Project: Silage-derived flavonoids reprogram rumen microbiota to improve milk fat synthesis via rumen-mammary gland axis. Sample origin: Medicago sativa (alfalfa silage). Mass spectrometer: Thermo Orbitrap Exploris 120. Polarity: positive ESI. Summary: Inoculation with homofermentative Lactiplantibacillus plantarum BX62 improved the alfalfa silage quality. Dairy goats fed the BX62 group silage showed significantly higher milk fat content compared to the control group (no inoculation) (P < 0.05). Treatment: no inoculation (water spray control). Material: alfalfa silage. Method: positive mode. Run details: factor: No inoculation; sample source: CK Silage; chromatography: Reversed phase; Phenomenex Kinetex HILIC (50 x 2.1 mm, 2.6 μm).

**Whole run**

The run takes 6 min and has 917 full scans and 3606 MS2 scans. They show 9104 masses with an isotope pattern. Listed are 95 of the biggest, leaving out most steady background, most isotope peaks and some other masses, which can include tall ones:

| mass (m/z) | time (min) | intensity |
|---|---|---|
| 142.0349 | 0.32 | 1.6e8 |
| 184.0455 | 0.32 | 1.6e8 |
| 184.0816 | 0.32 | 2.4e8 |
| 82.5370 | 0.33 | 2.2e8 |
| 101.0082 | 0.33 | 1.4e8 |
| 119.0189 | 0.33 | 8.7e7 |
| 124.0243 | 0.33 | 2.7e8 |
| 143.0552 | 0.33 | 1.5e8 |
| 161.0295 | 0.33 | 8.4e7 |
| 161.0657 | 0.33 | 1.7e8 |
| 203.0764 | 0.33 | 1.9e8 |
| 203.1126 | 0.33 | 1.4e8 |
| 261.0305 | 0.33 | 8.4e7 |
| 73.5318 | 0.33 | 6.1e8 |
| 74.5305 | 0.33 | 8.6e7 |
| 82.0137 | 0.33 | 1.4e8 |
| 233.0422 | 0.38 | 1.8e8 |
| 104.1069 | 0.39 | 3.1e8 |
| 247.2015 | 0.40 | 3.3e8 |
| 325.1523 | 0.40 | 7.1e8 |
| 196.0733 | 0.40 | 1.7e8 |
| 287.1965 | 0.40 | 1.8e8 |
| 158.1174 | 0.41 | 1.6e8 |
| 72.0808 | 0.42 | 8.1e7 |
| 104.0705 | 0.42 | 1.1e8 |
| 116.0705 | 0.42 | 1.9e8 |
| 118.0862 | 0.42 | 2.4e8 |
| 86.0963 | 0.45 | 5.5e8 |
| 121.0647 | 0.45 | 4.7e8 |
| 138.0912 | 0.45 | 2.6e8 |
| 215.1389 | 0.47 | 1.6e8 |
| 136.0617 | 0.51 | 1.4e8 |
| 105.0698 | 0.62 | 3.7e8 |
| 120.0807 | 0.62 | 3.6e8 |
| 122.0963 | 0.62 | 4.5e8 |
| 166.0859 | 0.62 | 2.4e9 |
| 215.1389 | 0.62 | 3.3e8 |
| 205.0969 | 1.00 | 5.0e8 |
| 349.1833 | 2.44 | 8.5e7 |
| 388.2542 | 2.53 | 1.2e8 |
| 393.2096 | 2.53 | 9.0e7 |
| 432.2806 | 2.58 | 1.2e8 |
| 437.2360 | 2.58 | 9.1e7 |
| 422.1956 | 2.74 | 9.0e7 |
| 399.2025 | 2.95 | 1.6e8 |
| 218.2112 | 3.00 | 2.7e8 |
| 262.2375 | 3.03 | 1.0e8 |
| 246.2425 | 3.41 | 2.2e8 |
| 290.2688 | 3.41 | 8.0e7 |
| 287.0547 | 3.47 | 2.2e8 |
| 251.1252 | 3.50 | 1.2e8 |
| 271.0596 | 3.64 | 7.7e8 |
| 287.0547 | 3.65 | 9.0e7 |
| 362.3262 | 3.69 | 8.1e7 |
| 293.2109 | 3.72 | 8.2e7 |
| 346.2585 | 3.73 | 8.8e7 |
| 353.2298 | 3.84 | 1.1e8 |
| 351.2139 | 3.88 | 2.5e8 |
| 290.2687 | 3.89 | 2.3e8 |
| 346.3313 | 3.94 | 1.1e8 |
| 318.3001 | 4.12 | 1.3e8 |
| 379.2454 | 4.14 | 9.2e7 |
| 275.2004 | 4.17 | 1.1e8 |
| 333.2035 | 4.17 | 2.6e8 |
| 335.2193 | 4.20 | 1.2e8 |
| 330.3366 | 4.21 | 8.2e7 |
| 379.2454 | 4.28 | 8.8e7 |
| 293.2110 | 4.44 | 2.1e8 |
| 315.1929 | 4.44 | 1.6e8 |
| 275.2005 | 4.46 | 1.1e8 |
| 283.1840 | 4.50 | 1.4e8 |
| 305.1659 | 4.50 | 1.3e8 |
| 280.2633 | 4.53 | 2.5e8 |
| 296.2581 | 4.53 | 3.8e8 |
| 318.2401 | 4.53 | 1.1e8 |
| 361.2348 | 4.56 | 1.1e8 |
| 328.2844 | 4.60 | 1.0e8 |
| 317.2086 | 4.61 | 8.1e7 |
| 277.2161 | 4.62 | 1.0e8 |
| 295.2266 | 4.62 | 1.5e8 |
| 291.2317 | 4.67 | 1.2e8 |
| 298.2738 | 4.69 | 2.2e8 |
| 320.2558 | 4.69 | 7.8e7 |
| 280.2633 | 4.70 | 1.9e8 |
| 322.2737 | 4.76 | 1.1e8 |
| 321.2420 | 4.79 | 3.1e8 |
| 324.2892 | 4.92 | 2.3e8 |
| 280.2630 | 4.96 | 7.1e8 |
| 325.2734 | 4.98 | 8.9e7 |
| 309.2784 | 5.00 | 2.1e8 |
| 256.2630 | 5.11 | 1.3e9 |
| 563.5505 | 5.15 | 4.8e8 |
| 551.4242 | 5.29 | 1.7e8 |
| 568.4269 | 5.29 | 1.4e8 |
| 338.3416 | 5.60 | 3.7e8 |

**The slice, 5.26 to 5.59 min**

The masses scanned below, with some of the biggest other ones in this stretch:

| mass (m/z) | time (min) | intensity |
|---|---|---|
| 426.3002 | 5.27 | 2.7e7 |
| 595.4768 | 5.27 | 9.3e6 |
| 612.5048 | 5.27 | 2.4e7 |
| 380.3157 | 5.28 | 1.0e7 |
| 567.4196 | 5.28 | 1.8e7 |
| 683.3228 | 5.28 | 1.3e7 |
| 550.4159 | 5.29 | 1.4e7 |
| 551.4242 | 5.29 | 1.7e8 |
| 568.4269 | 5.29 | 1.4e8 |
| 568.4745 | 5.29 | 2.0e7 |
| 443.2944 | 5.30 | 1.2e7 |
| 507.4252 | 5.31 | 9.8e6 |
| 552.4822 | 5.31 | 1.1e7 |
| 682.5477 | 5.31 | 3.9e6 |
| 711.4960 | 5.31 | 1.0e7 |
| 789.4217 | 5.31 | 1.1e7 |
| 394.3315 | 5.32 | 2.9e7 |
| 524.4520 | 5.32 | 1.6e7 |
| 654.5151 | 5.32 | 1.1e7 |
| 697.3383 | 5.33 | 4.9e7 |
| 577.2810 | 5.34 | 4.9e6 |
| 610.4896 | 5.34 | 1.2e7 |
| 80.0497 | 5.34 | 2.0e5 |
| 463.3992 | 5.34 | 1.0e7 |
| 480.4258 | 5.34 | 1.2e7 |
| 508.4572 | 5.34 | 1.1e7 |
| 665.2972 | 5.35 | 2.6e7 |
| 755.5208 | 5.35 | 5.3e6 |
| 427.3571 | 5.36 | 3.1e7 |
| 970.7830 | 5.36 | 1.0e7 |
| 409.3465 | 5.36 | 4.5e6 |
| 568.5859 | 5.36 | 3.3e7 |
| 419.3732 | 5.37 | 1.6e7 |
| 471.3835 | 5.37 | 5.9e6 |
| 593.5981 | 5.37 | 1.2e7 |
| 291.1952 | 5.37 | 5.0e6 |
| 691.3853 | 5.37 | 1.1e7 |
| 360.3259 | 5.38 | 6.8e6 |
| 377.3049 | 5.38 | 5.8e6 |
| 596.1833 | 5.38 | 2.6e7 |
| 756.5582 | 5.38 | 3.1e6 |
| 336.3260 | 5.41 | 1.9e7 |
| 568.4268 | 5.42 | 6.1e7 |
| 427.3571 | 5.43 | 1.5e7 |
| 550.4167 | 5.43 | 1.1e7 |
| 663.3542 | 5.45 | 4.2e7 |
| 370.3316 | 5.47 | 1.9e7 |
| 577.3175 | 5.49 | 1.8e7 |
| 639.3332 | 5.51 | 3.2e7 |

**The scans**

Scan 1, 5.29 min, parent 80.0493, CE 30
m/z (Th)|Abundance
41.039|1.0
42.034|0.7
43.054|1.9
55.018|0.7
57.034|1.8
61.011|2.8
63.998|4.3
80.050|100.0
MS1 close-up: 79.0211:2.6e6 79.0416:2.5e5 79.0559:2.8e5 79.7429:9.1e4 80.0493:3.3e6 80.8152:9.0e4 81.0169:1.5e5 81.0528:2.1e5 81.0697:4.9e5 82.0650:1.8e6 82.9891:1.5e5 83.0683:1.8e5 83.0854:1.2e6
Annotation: Ion formula probably C5H6N+.

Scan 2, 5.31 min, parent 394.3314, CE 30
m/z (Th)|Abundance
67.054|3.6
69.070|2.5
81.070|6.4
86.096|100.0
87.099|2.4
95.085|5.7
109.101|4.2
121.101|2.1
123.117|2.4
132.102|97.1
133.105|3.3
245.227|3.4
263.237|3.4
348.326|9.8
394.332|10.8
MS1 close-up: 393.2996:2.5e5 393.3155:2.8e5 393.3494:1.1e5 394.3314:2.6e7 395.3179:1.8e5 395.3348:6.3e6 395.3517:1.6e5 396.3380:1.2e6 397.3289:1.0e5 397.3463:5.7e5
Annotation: Tentatively the lipid FA 18:2 amide of leucine (C24H43NO3, [M+H]+).
Assigned peaks: m/z 81.070 C6H9+; m/z 86.096 C5H12N+; m/z 95.085 C7H11+; m/z 109.101 C8H13+; m/z 132.102 C6H14NO2+; m/z 348.326 C23H42NO+; m/z 394.332 precursor

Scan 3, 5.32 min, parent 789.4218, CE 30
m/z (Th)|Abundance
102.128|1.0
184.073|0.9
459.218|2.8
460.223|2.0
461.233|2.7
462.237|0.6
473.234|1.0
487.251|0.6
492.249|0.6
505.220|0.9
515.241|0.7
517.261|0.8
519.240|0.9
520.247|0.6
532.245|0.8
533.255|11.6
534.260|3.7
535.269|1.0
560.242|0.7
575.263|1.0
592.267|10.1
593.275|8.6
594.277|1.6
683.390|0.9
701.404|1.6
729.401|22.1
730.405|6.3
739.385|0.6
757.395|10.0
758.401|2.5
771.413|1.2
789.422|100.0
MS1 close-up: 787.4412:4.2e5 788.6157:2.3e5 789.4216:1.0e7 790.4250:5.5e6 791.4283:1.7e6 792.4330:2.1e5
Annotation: Mass differences fit CH4O to 757.395, C2H4O2 to 729.401.

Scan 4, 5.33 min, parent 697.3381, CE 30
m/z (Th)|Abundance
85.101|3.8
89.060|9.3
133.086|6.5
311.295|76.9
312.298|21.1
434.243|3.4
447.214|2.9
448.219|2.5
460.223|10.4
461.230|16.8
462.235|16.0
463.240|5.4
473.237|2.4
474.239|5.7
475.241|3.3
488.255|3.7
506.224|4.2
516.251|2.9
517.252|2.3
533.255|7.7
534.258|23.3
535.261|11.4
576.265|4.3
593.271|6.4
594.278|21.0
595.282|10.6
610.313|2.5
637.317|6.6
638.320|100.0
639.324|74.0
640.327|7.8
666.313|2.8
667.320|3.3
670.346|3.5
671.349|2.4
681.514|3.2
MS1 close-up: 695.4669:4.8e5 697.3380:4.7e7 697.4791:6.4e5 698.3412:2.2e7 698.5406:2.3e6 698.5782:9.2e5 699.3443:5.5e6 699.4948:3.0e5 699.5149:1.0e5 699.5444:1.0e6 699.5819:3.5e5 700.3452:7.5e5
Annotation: By mass alone: 133.086 C6H13O3+, 89.060 C4H9O2+.

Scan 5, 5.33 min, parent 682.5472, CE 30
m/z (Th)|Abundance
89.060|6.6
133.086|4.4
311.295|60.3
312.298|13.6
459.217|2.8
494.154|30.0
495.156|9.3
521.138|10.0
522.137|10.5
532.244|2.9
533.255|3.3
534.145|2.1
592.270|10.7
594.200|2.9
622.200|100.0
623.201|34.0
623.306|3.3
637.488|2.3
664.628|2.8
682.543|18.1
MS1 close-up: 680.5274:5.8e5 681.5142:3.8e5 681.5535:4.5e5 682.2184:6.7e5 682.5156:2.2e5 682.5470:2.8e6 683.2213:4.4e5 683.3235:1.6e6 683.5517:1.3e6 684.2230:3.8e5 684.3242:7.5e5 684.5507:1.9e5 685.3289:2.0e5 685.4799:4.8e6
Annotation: Ion formula probably C36H76NO10+. This ion alone may not settle the call. Some main peaks are unassigned, so the spectrum may be mixed. The spectrum may be mixed.

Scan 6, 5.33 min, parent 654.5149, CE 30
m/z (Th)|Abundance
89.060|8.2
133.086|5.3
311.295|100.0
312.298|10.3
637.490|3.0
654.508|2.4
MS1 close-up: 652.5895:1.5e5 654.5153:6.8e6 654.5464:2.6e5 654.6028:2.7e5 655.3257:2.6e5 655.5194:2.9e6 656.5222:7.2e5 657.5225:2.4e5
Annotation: Likely CCCCCCCCCCCCCCCCCC(=O)OCCOCCOCCOCCOCCOCCOCCOCCO or a close isomer (C34H68O10, [M+NH4]+). Class: Fatty Acyls.
Assigned peaks: m/z 311.295 C20H39O2+; m/z 654.508 precursor

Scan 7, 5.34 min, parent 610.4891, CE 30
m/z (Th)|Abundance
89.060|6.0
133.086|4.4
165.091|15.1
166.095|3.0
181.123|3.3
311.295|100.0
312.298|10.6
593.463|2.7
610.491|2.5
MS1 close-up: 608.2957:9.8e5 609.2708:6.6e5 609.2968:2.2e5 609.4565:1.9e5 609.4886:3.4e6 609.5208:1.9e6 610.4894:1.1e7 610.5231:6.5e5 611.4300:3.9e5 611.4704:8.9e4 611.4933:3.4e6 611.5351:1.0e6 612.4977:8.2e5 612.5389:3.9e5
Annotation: Tentatively CCCCCCCCCCCCCCCCCC(=O)OCCOCCOCCOCCOCCOCCOCCO or a related isomer (C32H64O9, [M+NH4]+). Class: Fatty Acyls.
Assigned peaks: m/z 165.091 C10H13O2+; m/z 311.295 C20H39O2+; m/z 610.491 precursor

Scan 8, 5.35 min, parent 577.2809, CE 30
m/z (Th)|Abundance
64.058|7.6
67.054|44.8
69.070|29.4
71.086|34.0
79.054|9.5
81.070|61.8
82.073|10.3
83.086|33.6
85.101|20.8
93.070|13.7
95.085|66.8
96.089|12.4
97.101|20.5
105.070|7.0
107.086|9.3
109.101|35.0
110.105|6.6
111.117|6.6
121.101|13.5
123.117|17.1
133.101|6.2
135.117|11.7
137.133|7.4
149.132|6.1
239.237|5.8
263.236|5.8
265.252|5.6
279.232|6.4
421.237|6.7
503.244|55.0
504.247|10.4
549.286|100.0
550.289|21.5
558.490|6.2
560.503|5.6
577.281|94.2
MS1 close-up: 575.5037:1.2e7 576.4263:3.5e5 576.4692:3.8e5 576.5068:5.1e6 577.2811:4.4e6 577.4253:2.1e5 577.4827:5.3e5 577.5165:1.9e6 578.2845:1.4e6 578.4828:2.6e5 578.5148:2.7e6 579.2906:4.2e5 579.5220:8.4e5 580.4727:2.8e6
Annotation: Mass differences fit CO to 549.286. By mass alone: 149.132 C11H17+, 137.133 C10H17+, 135.117 C10H15+, 133.101 C10H13+, 123.117 C9H15+, 121.101 C9H13+, 111.117 C8H15+, 109.101 C8H13+, 107.086 C8H11+, 105.070 C8H9+, 97.101 C7H13+, 95.085 C7H11+, 93.070 C7H9+, 85.101 C6H13+, 83.086 C6H11+, 81.070 C6H9+, 79.054 C6H7+, 71.086 C5H11+, 69.070 C5H9+, 67.054 C5H7+. Formula candidates: C22H45N2O15+ 0.34; C34H41O8+ 0.11. The spectrum may be mixed.

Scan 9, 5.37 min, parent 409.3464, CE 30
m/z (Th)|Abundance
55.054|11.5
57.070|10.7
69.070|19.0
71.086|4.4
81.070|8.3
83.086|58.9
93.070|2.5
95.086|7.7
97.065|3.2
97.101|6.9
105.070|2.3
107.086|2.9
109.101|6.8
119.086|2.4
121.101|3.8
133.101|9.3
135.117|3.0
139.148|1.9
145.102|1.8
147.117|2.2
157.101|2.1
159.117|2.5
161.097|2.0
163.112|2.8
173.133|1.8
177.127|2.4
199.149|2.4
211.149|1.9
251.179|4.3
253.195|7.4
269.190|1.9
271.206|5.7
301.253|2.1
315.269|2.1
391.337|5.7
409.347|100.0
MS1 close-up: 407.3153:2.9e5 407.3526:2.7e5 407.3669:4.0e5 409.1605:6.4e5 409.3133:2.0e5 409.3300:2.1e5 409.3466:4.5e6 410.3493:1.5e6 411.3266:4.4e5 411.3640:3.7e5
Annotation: The ion is C29H45O+. Class: Steroids and steroid derivatives.
Assigned peaks: m/z 55.054 C4H7+; m/z 57.070 C4H9+; m/z 69.070 C5H9+; m/z 71.086 C5H11+; m/z 81.070 C6H9+; m/z 83.086 C6H11+; m/z 93.070 C7H9+; m/z 95.086 C7H11+; m/z 97.065 C6H9O+; m/z 97.101 C7H13+; m/z 107.086 C8H11+; m/z 109.101 C8H13+; m/z 119.086 C9H11+; m/z 121.101 C9H13+; m/z 133.101 C10H13+; m/z 135.117 C10H15+; m/z 159.117 C12H15+; m/z 163.112 C11H15O+; m/z 177.127 C12H17O+; m/z 199.149 C15H19+; m/z 251.179 C19H23+; m/z 253.195 C19H25+; m/z 271.206 C19H27O+; m/z 391.337 C29H43+; m/z 409.347 precursor

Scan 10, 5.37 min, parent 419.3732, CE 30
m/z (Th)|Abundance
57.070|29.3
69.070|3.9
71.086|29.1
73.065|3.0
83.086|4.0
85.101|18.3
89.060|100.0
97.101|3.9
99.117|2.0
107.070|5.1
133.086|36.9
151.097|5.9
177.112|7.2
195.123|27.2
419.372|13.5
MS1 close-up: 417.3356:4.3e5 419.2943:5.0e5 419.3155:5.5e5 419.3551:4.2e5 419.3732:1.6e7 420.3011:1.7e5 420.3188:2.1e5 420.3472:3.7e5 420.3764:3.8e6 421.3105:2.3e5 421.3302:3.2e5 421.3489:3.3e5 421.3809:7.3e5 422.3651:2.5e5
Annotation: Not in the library, but it fragments like 3,6,9,12-Tetraoxatetracosan-1-ol (CCCCCCCCCCCCOCCOCCOCCOCCO) offset by +56.0626 = +C4H8. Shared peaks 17, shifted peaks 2. So [M+H]+ of C24H50O5. Most simply C4H8 more (longer chain), position undetermined.
Assigned peaks: m/z 57.070 C4H9+; m/z 69.070 C5H9+; m/z 71.086 C5H11+; m/z 73.065 C4H9O+; m/z 83.086 C6H11+; m/z 85.101 C6H13+; m/z 97.101 C7H13+; m/z 99.117 C7H15+; m/z 107.070 C4H11O3+; m/z 151.097 C6H15O4+; m/z 195.123 C8H19O5+; m/z 419.372 precursor

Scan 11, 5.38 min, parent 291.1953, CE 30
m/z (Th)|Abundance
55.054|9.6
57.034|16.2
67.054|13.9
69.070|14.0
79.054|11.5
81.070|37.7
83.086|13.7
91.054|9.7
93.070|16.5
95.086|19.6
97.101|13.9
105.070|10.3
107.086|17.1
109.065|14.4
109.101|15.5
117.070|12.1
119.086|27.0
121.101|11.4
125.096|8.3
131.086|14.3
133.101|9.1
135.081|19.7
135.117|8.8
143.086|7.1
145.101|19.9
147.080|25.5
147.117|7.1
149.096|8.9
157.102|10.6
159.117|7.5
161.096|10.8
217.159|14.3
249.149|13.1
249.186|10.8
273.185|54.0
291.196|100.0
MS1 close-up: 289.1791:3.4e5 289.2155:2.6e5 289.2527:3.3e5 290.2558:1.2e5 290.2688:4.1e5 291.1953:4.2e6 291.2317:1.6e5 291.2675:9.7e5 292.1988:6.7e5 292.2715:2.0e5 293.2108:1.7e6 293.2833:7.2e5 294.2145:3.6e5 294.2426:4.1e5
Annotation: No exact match. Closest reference: FA 18:2;O3 ([M+H-2H2O]+ 293.2111), shifted by -2.0157 (-H2). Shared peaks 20, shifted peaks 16. Ion formula C18H27O3+. The formula is firmer than the structure.
Assigned peaks: m/z 55.054 C4H7+; m/z 67.054 C5H7+; m/z 69.070 C5H9+; m/z 79.054 C6H7+; m/z 81.070 C6H9+; m/z 83.086 C6H11+; m/z 91.054 C7H7+; m/z 93.070 C7H9+; m/z 95.086 C7H11+; m/z 97.101 C7H13+; m/z 105.070 C8H9+; m/z 107.086 C8H11+; m/z 109.065 C7H9O+; m/z 109.101 C8H13+; m/z 117.070 C9H9+; m/z 119.086 C9H11+; m/z 121.101 C9H13+; m/z 125.096 C8H13O+; m/z 131.086 C10H11+; m/z 133.101 C10H13+; m/z 135.081 C9H11O+; m/z 135.117 C10H15+; m/z 143.086 C11H11+; m/z 145.101 C11H13+; m/z 147.080 C10H11O+; m/z 147.117 C11H15+; m/z 149.096 C10H13O+; m/z 157.102 C12H13+; m/z 159.117 C12H15+; m/z 161.096 C11H13O+; m/z 273.185 C18H25O2+; m/z 291.196 precursor

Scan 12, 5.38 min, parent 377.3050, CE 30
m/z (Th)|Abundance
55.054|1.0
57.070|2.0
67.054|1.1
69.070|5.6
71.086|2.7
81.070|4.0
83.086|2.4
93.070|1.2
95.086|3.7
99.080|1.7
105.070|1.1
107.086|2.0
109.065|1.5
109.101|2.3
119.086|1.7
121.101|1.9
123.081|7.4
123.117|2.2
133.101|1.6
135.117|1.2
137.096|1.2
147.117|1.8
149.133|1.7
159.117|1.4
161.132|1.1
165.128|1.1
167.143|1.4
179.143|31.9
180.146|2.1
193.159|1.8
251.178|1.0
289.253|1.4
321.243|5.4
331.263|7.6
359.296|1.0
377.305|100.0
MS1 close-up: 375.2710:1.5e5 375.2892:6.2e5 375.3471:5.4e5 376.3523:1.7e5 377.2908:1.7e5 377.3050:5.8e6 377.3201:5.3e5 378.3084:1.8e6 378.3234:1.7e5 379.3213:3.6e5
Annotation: The ion is C24H41O3+. Class: Fatty Acyls.
Assigned peaks: m/z 57.070 C4H9+; m/z 69.070 C5H9+; m/z 71.086 C5H11+; m/z 81.070 C6H9+; m/z 83.086 C6H11+; m/z 95.086 C7H11+; m/z 99.080 C6H11O+; m/z 107.086 C8H11+; m/z 109.065 C7H9O+; m/z 109.101 C8H13+; m/z 119.086 C9H11+; m/z 121.101 C9H13+; m/z 123.081 C8H11O+; m/z 123.117 C9H15+; m/z 133.101 C10H13+; m/z 147.117 C11H15+; m/z 149.133 C11H17+; m/z 159.117 C12H15+; m/z 167.143 C11H19O+; m/z 179.143 C12H19O+; m/z 193.159 C13H21O+; m/z 289.253 C20H33O+; m/z 321.243 C20H33O3+; m/z 331.263 C22H35O2+; m/z 377.305 precursor

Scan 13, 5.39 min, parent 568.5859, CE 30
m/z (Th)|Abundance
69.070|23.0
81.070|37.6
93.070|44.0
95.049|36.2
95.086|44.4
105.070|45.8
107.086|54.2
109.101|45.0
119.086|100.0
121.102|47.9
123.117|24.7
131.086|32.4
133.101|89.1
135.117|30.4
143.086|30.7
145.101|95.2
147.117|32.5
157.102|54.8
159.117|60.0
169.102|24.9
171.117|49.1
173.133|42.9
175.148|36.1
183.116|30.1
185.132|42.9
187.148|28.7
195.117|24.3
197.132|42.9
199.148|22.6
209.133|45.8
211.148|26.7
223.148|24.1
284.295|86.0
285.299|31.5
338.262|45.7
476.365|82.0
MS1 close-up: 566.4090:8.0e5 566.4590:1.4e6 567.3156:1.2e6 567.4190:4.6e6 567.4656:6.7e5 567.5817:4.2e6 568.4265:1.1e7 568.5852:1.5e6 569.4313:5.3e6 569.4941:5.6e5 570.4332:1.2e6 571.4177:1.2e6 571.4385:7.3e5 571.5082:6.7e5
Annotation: By mass alone: 173.133 C13H17+, 171.117 C13H15+, 169.102 C13H13+, 159.117 C12H15+, 157.102 C12H13+, 147.117 C11H15+, 145.101 C11H13+, 143.086 C11H11+, 135.117 C10H15+, 133.101 C10H13+, 131.086 C10H11+, 123.117 C9H15+, 121.102 C9H13+, 119.086 C9H11+, 109.101 C8H13+, 107.086 C8H11+, 105.070 C8H9+, 95.086 C7H11+, 95.049 C6H7O+, 93.070 C7H9+, 81.070 C6H9+, 69.070 C5H9+. The spectrum may be mixed.

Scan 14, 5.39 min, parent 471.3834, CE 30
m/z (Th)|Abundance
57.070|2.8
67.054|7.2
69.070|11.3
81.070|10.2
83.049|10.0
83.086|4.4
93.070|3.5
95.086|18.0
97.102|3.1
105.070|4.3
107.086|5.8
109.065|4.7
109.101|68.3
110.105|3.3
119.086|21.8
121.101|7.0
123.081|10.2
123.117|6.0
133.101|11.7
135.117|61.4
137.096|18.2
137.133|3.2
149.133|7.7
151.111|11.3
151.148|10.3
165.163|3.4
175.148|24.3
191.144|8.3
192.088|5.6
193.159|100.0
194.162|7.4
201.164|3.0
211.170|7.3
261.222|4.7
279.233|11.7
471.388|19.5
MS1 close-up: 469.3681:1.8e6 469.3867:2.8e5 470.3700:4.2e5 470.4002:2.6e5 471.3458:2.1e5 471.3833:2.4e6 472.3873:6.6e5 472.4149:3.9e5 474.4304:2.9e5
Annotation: Ion formula probably C31H51O3+.
Assigned peaks: m/z 67.054 C5H7+; m/z 69.070 C5H9+; m/z 81.070 C6H9+; m/z 83.049 C5H7O+; m/z 83.086 C6H11+; m/z 95.086 C7H11+; m/z 105.070 C8H9+; m/z 107.086 C8H11+; m/z 109.065 C7H9O+; m/z 109.101 C8H13+; m/z 119.086 C9H11+; m/z 121.101 C9H13+; m/z 123.081 C8H11O+; m/z 123.117 C9H15+; m/z 133.101 C10H13+; m/z 135.117 C10H15+; m/z 137.096 C9H13O+; m/z 149.133 C11H17+; m/z 151.111 C10H15O+; m/z 151.148 C11H19+; m/z 175.148 C13H19+; m/z 191.144 C13H19O+; m/z 193.159 C13H21O+; m/z 211.170 C13H23O2+; m/z 261.222 C18H29O+; m/z 279.233 C18H31O2+; m/z 471.388 precursor

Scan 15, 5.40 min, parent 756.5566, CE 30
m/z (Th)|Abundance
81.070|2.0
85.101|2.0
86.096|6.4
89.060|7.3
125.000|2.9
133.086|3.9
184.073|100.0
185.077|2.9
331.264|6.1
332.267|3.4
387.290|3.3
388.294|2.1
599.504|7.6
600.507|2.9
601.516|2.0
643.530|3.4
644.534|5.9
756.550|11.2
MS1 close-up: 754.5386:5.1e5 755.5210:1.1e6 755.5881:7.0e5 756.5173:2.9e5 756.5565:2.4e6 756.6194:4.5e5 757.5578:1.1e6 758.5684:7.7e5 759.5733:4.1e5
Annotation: Lipid: PC 34:3 (C42H78NO8P, [M+H]+).
Assigned peaks: m/z 86.096 C5H12N+; m/z 184.073 C5H15NO4P+; m/z 331.264 C22H35O2+; m/z 599.504 C39H67O4+; m/z 756.550 precursor

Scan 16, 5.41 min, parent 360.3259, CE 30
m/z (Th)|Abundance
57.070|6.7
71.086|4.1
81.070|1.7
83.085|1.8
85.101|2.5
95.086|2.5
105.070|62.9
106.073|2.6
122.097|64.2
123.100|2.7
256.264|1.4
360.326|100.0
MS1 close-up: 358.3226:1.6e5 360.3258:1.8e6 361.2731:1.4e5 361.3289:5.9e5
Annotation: Likely formula C24H41NO ([M+H]+, ion C24H42NO+). Class: Fatty Acyls.
Assigned peaks: m/z 57.070 C4H9+; m/z 71.086 C5H11+; m/z 105.070 C8H9+; m/z 122.097 C8H12N+; m/z 360.326 precursor

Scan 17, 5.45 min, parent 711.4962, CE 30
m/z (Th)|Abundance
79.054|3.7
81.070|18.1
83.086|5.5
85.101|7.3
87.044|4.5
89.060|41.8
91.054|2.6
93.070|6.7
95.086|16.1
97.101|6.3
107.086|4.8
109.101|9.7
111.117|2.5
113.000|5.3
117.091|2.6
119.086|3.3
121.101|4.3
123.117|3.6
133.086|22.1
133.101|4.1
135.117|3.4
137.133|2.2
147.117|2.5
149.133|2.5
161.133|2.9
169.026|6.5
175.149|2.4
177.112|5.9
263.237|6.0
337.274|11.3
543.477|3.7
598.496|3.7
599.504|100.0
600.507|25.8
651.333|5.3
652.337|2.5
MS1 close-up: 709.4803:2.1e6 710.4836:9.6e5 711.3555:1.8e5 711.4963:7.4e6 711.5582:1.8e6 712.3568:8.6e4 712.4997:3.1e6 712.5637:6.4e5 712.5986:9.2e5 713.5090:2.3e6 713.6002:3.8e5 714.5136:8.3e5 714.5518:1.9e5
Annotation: Likely CCCCCC=CCC=CCCCCCCCC(=O)OCC(COP(=O)(O)OC)OC(=O)CCCCCCCC=CCC=CCCCCC or a close isomer (C40H71O8P, [M+H]+).
Ranked candidates for C40H71O8P [M+H]+: CCCCCC=CCC=CCCCCCCCC(=O)OCC(COP(=O)(O)OC)OC(=O)CCCCCCCC=CCC=CCCCCC 21%; other 79%
Assigned peaks: m/z 81.070 C6H9+; m/z 83.086 C6H11+; m/z 85.101 C6H13+; m/z 87.044 C4H7O2+; m/z 93.070 C7H9+; m/z 95.086 C7H11+; m/z 97.101 C7H13+; m/z 107.086 C8H11+; m/z 109.101 C8H13+; m/z 113.000 CH6O4P+; m/z 121.101 C9H13+; m/z 133.101 C10H13+; m/z 169.026 C4H10O5P+; m/z 263.237 C18H31O+; m/z 337.274 C21H37O3+; m/z 599.504 C39H67O4+

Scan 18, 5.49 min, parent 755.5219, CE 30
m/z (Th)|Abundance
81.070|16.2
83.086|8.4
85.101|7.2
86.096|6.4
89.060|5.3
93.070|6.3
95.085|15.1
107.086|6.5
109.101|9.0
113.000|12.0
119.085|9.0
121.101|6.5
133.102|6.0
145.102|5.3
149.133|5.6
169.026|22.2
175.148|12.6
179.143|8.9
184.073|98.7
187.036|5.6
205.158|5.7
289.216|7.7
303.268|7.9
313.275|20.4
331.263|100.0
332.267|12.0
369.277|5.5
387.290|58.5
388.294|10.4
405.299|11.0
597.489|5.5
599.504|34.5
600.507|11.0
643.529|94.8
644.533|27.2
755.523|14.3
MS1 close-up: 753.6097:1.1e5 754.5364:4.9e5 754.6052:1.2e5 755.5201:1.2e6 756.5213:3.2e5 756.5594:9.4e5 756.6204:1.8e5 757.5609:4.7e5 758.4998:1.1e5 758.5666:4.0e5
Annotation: By mass alone: 149.133 C11H17+, 145.102 C11H13+, 133.102 C10H13+, 121.101 C9H13+, 119.085 C9H11+, 109.101 C8H13+, 107.086 C8H11+, 95.085 C7H11+, 93.070 C7H9+, 89.060 C4H9O2+, 86.096 C5H12N+, 85.101 C6H13+, 83.086 C6H11+, 81.070 C6H9+.

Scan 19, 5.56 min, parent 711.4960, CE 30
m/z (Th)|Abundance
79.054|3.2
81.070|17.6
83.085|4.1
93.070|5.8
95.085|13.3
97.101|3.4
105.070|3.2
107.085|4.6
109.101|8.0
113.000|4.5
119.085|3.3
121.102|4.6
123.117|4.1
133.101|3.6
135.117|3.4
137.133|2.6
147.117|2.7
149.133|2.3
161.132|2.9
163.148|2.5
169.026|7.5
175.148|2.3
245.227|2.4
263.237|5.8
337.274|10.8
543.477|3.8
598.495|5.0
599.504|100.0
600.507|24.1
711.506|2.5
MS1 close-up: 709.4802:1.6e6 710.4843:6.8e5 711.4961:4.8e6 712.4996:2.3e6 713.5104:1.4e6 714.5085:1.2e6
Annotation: Tentatively CCCCCC=CCC=CCCCCCCCC(=O)OCC(COP(=O)(O)OC)OC(=O)CCCCCCCC=CCC=CCCCCC or a related isomer (C40H71O8P, [M+H]+). Class: Glycerophospholipids.
Assigned peaks: m/z 81.070 C6H9+; m/z 83.085 C6H11+; m/z 93.070 C7H9+; m/z 95.085 C7H11+; m/z 107.085 C8H11+; m/z 109.101 C8H13+; m/z 113.000 CH6O4P+; m/z 121.102 C9H13+; m/z 123.117 C9H15+; m/z 169.026 C4H10O5P+; m/z 263.237 C18H31O+; m/z 337.274 C21H37O3+; m/z 599.504 C39H67O4+

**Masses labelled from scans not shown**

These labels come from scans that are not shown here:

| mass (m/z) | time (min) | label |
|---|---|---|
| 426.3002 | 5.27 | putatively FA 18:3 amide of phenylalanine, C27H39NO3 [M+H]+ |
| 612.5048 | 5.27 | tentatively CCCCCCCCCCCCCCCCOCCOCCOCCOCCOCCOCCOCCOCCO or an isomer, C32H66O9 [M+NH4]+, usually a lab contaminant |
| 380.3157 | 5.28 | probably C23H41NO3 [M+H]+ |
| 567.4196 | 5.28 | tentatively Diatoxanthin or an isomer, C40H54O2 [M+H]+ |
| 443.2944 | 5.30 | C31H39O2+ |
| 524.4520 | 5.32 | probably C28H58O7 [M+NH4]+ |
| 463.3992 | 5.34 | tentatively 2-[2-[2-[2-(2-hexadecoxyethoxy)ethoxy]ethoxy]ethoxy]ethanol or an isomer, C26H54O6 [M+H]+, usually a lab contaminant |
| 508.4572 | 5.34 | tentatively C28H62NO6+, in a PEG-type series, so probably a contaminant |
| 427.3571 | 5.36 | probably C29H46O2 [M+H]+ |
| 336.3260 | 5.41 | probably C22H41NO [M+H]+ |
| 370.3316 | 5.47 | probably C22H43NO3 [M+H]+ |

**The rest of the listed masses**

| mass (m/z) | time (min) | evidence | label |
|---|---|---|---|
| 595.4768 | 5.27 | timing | probably [M+H]+ of the molecule that gives 612.5048 (tentatively CCCCCCCCCCCCCCCCOCCOCCOCCOCCOCCOCCOCCOCCO or an isomer), usually a lab contaminant |
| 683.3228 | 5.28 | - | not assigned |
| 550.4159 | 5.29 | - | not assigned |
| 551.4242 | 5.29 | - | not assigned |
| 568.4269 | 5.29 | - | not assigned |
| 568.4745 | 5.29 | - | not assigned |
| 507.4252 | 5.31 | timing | probably [M+H]+ of the molecule that gives 524.4520 (C28H58O7) |
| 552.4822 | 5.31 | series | likely a PEG-type polymer or detergent, one of a series 44.026 Da apart in neutral mass |
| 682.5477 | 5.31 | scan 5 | tentatively C36H76NO10+ (the spectrum may be mixed) |
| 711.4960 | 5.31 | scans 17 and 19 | likely CCCCCC=CCC=CCCCCCCCC(=O)OCC(COP(=O)(O)OC)OC(=O)CCCCCCCC=CCC=CCCCCC or an isomer, C40H71O8P [M+H]+ |
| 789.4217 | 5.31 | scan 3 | not assigned |
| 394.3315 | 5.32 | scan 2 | tentatively FA 18:2 amide of leucine, C24H43NO3 [M+H]+ |
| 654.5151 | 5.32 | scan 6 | likely CCCCCCCCCCCCCCCCCC(=O)OCCOCCOCCOCCOCCOCCOCCOCCO or an isomer, C34H68O10 [M+NH4]+, usually a lab contaminant |
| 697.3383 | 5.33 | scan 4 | not assigned |
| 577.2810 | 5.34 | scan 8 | not assigned |
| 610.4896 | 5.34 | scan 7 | tentatively CCCCCCCCCCCCCCCCCC(=O)OCCOCCOCCOCCOCCOCCOCCO or an isomer, C32H64O9 [M+NH4]+, usually a lab contaminant |
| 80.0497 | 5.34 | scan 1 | tentatively C5H6N+ |
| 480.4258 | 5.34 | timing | probably [M+NH4]+ of the molecule that gives 463.3992 (C26H54O6), usually a lab contaminant |
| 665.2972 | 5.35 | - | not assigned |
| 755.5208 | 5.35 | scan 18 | not assigned |
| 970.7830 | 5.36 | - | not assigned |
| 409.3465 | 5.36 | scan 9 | C29H45O+ |
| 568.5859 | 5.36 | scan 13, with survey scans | probably an isotope peak of 567.5825 |
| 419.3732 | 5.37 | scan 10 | probably C24H50O5 [M+H]+ |
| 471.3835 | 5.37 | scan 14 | tentatively C31H51O3+ |
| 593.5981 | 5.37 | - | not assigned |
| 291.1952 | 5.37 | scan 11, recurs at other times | C18H27O3+ (perhaps background, or a peak's tail) |
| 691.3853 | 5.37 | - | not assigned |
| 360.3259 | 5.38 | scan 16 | probably C24H41NO [M+H]+ |
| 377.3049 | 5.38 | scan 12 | C24H41O3+ |
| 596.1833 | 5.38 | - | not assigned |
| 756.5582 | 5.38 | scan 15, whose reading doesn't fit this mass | not assigned |
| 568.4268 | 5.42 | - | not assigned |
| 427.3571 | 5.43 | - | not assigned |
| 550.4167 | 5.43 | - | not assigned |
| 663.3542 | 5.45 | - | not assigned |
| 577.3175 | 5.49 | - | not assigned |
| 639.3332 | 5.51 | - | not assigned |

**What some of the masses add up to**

- At 5.27 min, 2 masses probably come from one molecule, tentatively CCCCCCCCCCCCCCCCOCCOCCOCCOCCOCCOCCOCCOCCO or an isomer (C32H66O9), usually a lab contaminant: 612.5048 [M+NH4]+ and 595.4768 [M+H]+.
- At 5.32 min, 2 masses probably come from one molecule, C28H58O7: 524.4520 [M+NH4]+ and 507.4252 [M+H]+.
- At 5.34 min, 2 masses probably come from one molecule, tentatively 2-[2-[2-[2-(2-hexadecoxyethoxy)ethoxy]ethoxy]ethoxy]ethanol or an isomer (C26H54O6), usually a lab contaminant: 463.3992 [M+H]+ and 480.4258 [M+NH4]+.